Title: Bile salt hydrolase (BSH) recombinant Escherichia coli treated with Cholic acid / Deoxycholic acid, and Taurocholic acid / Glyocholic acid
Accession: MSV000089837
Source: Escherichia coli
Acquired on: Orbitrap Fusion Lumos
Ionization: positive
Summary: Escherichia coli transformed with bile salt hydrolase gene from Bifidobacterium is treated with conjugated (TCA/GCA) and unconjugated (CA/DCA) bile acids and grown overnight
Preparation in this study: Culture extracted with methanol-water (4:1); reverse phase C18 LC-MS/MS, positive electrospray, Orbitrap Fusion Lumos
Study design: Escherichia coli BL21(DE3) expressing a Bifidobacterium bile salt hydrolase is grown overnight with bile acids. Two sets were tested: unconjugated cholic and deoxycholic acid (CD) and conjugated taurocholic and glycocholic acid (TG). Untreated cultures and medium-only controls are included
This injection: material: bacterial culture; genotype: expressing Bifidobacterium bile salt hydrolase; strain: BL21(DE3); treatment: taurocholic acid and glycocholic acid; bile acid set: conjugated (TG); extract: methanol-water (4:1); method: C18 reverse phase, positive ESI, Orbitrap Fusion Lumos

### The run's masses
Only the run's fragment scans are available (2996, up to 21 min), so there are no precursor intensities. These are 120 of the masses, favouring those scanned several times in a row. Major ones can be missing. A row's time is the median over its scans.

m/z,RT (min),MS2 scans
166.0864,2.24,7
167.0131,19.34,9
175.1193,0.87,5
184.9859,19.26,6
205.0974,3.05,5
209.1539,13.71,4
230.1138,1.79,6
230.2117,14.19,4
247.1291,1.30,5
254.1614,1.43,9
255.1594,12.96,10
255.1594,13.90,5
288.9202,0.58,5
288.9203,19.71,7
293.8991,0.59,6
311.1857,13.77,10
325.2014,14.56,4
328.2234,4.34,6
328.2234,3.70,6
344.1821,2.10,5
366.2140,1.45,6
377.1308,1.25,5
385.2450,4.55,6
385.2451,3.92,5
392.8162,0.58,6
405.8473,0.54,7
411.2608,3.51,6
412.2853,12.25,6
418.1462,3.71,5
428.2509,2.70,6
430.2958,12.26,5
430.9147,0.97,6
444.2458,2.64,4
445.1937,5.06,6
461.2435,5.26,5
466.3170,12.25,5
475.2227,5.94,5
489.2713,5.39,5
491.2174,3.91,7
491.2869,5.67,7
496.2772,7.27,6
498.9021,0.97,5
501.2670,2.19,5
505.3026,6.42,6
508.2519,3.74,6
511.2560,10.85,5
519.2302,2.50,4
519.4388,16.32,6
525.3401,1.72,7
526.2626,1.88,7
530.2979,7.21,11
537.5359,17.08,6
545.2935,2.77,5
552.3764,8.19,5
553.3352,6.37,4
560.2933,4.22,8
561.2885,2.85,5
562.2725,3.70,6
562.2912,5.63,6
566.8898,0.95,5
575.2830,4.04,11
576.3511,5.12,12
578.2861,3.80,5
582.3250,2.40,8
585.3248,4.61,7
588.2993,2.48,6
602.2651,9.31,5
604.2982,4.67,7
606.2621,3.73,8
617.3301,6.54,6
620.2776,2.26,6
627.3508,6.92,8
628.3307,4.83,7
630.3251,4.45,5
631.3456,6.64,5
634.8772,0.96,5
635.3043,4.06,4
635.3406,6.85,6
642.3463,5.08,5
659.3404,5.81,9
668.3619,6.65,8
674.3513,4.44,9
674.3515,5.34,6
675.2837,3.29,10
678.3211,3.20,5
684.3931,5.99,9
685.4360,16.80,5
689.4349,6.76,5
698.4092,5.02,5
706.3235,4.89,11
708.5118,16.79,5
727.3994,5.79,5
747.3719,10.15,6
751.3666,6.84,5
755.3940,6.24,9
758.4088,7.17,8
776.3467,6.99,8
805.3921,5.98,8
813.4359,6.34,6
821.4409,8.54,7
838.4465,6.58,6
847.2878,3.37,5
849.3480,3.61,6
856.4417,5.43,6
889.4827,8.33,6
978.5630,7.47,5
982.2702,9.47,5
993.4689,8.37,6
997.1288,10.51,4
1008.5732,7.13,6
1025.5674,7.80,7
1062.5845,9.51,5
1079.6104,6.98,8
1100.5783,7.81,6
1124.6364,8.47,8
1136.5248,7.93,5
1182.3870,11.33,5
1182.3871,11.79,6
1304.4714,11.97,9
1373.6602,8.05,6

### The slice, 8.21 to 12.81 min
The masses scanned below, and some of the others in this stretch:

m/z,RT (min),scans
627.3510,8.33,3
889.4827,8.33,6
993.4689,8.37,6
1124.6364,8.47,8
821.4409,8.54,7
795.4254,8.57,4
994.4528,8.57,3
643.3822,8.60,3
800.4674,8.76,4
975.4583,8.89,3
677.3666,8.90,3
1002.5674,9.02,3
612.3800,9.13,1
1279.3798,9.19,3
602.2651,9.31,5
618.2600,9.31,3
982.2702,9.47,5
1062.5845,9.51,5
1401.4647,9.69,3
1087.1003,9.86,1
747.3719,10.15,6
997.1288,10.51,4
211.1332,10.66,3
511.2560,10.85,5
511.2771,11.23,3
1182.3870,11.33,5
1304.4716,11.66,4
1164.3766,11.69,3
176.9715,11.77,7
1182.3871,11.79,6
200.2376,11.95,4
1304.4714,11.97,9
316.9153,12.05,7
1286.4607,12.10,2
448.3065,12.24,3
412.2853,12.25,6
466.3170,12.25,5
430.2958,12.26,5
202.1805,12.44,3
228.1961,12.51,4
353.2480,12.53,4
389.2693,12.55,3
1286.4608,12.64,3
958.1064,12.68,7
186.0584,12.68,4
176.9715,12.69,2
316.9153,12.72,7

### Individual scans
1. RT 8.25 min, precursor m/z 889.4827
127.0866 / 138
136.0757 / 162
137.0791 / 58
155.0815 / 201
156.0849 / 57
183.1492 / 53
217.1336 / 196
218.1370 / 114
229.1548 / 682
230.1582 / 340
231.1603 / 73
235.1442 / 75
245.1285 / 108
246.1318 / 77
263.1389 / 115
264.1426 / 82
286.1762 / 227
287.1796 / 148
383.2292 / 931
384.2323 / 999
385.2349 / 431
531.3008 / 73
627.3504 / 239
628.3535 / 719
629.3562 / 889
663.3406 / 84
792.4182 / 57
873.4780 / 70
[M+H]+ of C46H64N8O10; a weak lead is CCC(C)C(NC(=O)C1CCCN1C(=O)CNC(=O)C1CCCN1C(=O)C(Cc1ccccc1)NC(=O)C1CCCN1C(=O)C(Cc1ccc(O)cc1)NC(=O)C(N)C(C)C)C(=O)O or something close to it. Confidence 0.51. Likely class: Carboxylic acids and derivatives.
Peak formulas, by exact mass:
  127.0866 C6H11N2O+
  136.0757 C8H10NO+
  155.0815 C7H11N2O2+
  183.1492 C10H19N2O+
  217.1336 C13H17N2O+
  229.1548 C11H21N2O3+
  235.1442 C13H19N2O2+
  245.1285 C14H17N2O2+
  263.1389 C14H19N2O3+
  286.1762 C13H24N3O4+
  287.1796 C22H23+
  384.2323 C27H30NO+
  627.3504 C32H47N6O7+
  629.3562 C34H45N8O4+
  792.4182 C42H58N5O10+ (loss of C4H7N3)

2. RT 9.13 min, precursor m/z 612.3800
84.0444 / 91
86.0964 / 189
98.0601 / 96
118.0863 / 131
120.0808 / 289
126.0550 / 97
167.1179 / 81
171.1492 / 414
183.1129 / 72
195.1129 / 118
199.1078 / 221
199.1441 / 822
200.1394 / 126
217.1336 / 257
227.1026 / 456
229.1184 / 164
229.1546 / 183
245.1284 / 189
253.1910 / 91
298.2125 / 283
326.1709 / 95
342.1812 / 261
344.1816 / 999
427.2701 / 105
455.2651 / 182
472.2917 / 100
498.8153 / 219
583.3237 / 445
Fragments with one fitting formula: 171.1492 C9H19N2O+, 167.1179 C9H15N2O+, 126.0550 C6H8NO2+, 120.0808 C8H10N+, 118.0863 C5H12NO2+, 98.0601 C5H8NO+, 86.0964 C5H12N+, 84.0444 C4H6NO+. Commonly read as 120.0808 (phenylalanine immonium), 86.0964 (leucine or isoleucine immonium), though other structures fit. No confident formula. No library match.

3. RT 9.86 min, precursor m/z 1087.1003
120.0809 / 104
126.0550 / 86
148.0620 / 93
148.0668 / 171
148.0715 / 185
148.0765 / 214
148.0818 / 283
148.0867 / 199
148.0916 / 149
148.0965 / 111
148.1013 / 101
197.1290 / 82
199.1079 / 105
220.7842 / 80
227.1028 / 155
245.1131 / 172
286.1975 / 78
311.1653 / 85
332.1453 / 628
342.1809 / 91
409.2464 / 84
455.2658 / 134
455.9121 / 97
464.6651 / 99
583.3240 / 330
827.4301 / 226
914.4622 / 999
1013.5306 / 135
Fragments with one fitting formula: 126.0550 C6H8NO2+, 120.0809 C8H10N+. No confident formula. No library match.

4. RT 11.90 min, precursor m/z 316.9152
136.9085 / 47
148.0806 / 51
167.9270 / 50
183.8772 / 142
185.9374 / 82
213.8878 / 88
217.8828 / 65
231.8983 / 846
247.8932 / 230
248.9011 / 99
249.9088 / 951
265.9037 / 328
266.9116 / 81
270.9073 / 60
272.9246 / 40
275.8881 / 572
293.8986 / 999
Reads as inorganic or metal-containing ion. Confidence 0.80.

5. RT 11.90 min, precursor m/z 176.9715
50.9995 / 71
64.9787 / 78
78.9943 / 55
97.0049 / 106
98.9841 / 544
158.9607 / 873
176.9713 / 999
[M+H]+ of CH6O6P2; best candidate, uncertain: Medronic acid, O=P(O)(O)CP(=O)(O)O. Confidence 0.65. Likely class: Organic phosphonic acids and derivatives.
Peak formulas, by exact mass:
  97.0049 CH6O3P+ (loss of HPO3)
  158.9607 CH5O5P2+ (loss of H2O)
  176.9713 CH7O6P2+ precursor
Chance of each structure for CH6O6P2 [M+H]+:
  Medronic acid, O=P(O)(O)CP(=O)(O)O: 65%
  none of these: 35%

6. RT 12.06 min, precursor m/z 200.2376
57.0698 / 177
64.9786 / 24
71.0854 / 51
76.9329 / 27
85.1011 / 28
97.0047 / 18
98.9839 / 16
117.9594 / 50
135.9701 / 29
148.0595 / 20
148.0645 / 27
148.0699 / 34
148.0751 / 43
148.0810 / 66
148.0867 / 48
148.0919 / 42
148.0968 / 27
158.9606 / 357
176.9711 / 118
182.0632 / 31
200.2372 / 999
Composition C13H30N+; not identified further.

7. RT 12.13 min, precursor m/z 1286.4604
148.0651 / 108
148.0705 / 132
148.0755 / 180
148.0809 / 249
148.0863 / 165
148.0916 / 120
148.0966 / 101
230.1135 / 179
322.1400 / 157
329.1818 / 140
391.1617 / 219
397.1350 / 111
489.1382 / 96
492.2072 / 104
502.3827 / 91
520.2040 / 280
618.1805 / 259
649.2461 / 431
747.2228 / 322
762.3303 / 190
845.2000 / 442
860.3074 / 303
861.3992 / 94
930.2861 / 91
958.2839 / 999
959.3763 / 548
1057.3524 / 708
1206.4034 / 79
No confident formula. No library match.

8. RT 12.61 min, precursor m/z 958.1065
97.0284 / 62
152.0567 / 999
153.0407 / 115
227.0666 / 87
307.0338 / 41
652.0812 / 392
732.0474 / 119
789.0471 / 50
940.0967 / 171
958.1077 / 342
C28H35N9O23P3+; most likely C28H35N9O23P3 as [M]+. No structure assigned. Confidence 0.81.
Peak formulas, by exact mass:
  97.0284 C5H5O2+
  152.0567 C5H6N5O+
  153.0407 C5H5N4O2+
  940.0967 C28H33N9O22P3+ (loss of H2O)
  958.1077 C28H35N9O23P3+ precursor

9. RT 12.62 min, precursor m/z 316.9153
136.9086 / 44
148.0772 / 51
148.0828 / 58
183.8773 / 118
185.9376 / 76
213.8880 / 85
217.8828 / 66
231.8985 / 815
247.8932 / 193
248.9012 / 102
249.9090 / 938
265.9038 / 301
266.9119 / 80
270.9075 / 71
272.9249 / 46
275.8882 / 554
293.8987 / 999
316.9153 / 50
Reads as inorganic or metal-containing ion. Confidence 0.80.

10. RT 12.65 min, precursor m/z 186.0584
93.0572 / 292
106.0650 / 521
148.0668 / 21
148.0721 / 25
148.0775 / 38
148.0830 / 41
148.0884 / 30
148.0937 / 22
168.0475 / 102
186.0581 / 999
C8H12NO2S+; most likely C8H11NO2S as [M+H]+. No structure assigned. Confidence 0.79. Likely class: Pyridines and derivatives.
Peak formulas, by exact mass:
  93.0572 C6H7N+•
  106.0650 C7H8N+ (loss of CH4O2S)
  168.0475 C8H10NOS+ (loss of H2O)
  186.0581 C8H12NO2S+ precursor

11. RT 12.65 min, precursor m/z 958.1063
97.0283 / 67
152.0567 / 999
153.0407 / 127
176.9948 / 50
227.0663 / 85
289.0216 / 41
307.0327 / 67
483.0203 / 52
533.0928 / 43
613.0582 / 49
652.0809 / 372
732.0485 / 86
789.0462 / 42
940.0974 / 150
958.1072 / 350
C28H35N9O23P3+; most likely C28H35N9O23P3 as [M]+. No structure assigned. Confidence 0.81.
Peak formulas, by exact mass:
  97.0283 C5H5O2+
  152.0567 C5H6N5O+
  153.0407 C5H5N4O2+
  176.9948 C5H6O5P+
  227.0663 C9H11N2O5+
  958.1072 C28H35N9O23P3+ precursor

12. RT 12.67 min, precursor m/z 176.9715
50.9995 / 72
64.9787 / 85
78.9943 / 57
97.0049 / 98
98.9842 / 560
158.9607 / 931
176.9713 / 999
[M+H]+ of CH6O6P2; best candidate, uncertain: Medronic acid, O=P(O)(O)CP(=O)(O)O. Confidence 0.65. Likely class: Organic phosphonic acids and derivatives.
Peak formulas, by exact mass:
  97.0049 CH6O3P+ (loss of HPO3)
  158.9607 CH5O5P2+ (loss of H2O)
  176.9713 CH7O6P2+ precursor
Chance of each structure for CH6O6P2 [M+H]+:
  Medronic acid, O=P(O)(O)CP(=O)(O)O: 65%
  none of these: 35%

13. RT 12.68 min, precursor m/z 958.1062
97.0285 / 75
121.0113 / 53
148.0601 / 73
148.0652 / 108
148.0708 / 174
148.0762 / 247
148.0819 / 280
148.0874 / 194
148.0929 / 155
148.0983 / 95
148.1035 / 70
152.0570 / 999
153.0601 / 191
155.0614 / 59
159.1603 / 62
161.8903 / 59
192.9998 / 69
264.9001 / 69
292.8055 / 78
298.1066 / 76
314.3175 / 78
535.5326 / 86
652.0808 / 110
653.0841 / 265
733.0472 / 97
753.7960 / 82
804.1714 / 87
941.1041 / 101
Tentative composition C28H35N9O23P3+. A better scan would help confirm this. Confidence 0.73.
Peak formulas, by exact mass:
  97.0285 C5H5O2+
  152.0570 C5H6N5O+
  159.1603 C7H19N4+
  941.1041 C28H34N9O22P3+•

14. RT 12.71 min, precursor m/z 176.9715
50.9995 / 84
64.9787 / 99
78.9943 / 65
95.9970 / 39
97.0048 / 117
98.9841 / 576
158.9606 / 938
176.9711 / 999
[M+H]+ of CH6O6P2; best candidate, uncertain: Medronic acid, O=P(O)(O)CP(=O)(O)O. Confidence 0.65. Likely class: Organic phosphonic acids and derivatives.
Peak formulas, by exact mass:
  97.0048 CH6O3P+ (loss of HPO3)
  158.9606 CH5O5P2+ (loss of H2O)
  176.9711 CH7O6P2+ precursor
Chance of each structure for CH6O6P2 [M+H]+:
  Medronic acid, O=P(O)(O)CP(=O)(O)O: 65%
  none of these: 35%

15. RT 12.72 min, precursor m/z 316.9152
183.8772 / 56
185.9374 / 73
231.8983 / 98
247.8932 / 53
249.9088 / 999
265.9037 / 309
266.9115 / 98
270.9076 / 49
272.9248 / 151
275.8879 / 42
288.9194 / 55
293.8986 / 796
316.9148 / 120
Reads as inorganic or metal-containing ion. Confidence 0.80.

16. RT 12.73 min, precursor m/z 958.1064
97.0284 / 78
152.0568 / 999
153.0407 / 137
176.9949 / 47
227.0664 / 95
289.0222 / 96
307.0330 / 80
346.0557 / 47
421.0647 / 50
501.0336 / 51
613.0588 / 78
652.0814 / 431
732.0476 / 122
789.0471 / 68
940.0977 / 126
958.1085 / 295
C28H35N9O23P3+; most likely C28H35N9O23P3 as [M]+. No structure assigned. Confidence 0.80.
Peak formulas, by exact mass:
  97.0284 C5H5O2+
  152.0568 C5H6N5O+
  153.0407 C5H5N4O2+
  176.9949 C5H6O5P+
  227.0664 C9H11N2O5+
  289.0222 C9H10N2O7P+
  958.1085 C28H35N9O23P3+ precursor

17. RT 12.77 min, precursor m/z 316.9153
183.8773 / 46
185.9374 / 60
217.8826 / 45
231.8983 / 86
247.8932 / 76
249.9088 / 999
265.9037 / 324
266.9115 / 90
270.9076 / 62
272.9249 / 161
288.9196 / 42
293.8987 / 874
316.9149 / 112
Reads as inorganic or metal-containing ion. Confidence 0.80.

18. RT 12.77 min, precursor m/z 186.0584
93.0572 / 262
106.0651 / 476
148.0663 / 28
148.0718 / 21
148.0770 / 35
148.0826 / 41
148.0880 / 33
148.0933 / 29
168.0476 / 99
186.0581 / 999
C8H12NO2S+; most likely C8H11NO2S as [M+H]+. No structure assigned. Confidence 0.86. Likely class: Pyridines and derivatives. A better scan would help confirm this.
Peak formulas, by exact mass:
  93.0572 C6H7N+•
  106.0651 C7H8N+ (loss of CH4O2S)
  168.0476 C8H10NOS+ (loss of H2O)
  186.0581 C8H12NO2S+ precursor

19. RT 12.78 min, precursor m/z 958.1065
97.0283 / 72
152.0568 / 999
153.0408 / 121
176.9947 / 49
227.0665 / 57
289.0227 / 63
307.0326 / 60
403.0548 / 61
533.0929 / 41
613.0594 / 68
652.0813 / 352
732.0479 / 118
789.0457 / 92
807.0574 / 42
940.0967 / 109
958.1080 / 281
C28H35N9O23P3+; most likely C28H35N9O23P3 as [M]+. No structure assigned. Confidence 0.81.
Peak formulas, by exact mass:
  97.0283 C5H5O2+
  152.0568 C5H6N5O+
  153.0408 C5H5N4O2+
  176.9947 C5H6O5P+
  227.0665 C9H11N2O5+
  940.0967 C28H33N9O22P3+ (loss of H2O)
  958.1080 C28H35N9O23P3+ precursor

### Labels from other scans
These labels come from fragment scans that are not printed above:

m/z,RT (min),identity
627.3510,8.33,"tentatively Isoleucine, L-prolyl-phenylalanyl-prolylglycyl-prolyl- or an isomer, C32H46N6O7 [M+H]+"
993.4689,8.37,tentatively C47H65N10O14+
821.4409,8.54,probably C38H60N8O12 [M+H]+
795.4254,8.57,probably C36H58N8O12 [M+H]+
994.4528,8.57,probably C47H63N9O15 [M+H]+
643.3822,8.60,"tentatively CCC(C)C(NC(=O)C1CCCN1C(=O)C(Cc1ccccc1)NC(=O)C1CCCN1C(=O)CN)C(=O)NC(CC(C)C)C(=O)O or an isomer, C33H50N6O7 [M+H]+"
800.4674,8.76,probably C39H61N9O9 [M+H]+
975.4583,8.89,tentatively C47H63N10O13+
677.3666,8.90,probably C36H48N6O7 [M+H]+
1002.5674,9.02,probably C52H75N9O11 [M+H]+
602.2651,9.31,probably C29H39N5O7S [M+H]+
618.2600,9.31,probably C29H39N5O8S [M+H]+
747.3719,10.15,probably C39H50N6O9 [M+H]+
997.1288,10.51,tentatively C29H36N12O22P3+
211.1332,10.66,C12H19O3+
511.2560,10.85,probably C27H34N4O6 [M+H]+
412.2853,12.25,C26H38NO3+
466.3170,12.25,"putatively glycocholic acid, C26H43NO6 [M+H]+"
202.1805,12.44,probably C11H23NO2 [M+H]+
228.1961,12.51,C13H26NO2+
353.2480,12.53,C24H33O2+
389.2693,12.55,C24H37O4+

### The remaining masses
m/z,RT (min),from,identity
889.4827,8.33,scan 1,"tentatively CCC(C)C(NC(=O)C1CCCN1C(=O)CNC(=O)C1CCCN1C(=O)C(Cc1ccccc1)NC(=O)C1CCCN1C(=O)C(Cc1ccc(O)cc1)NC(=O)C(N)C(C)C)C(=O)O or an isomer, C46H64N8O10 [M+H]+"
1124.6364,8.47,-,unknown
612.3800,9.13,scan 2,unknown
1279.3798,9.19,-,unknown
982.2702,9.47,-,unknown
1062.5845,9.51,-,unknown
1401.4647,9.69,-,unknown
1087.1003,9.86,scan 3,unknown
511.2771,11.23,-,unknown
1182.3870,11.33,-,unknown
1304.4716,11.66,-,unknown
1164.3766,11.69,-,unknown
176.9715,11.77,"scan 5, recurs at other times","tentatively Medronic acid, CH6O6P2 [M+H]+ (perhaps background, or a peak's tail)"
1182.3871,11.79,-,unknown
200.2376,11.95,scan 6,probably C13H30N+
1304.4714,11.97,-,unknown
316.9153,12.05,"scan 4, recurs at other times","probably an inorganic or metal-containing ion (perhaps background, or a peak's tail)"
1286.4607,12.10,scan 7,unknown
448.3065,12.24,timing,probably [M+H-H2O]+ of the molecule that gives 466.3170 (putatively glycocholic acid)
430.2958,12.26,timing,probably [M+H-2H2O]+ of the molecule that gives 466.3170 (putatively glycocholic acid)
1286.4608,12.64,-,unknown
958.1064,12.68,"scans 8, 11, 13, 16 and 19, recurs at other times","probably C28H35N9O23P3 [M]+ (perhaps background, or a peak's tail)"
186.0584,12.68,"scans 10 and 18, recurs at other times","probably C8H11NO2S [M+H]+ (perhaps background, or a peak's tail)"
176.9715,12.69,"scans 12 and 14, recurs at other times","tentatively Medronic acid, CH6O6P2 [M+H]+ (perhaps background, or a peak's tail)"
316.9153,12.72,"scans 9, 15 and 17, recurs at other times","probably an inorganic or metal-containing ion (perhaps background, or a peak's tail)"

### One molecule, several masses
- At 12.25 min, 3 masses probably come from one molecule, putatively glycocholic acid (C26H43NO6): 466.3170 [M+H]+, 448.3065 [M+H-H2O]+ and 430.2958 [M+H-2H2O]+.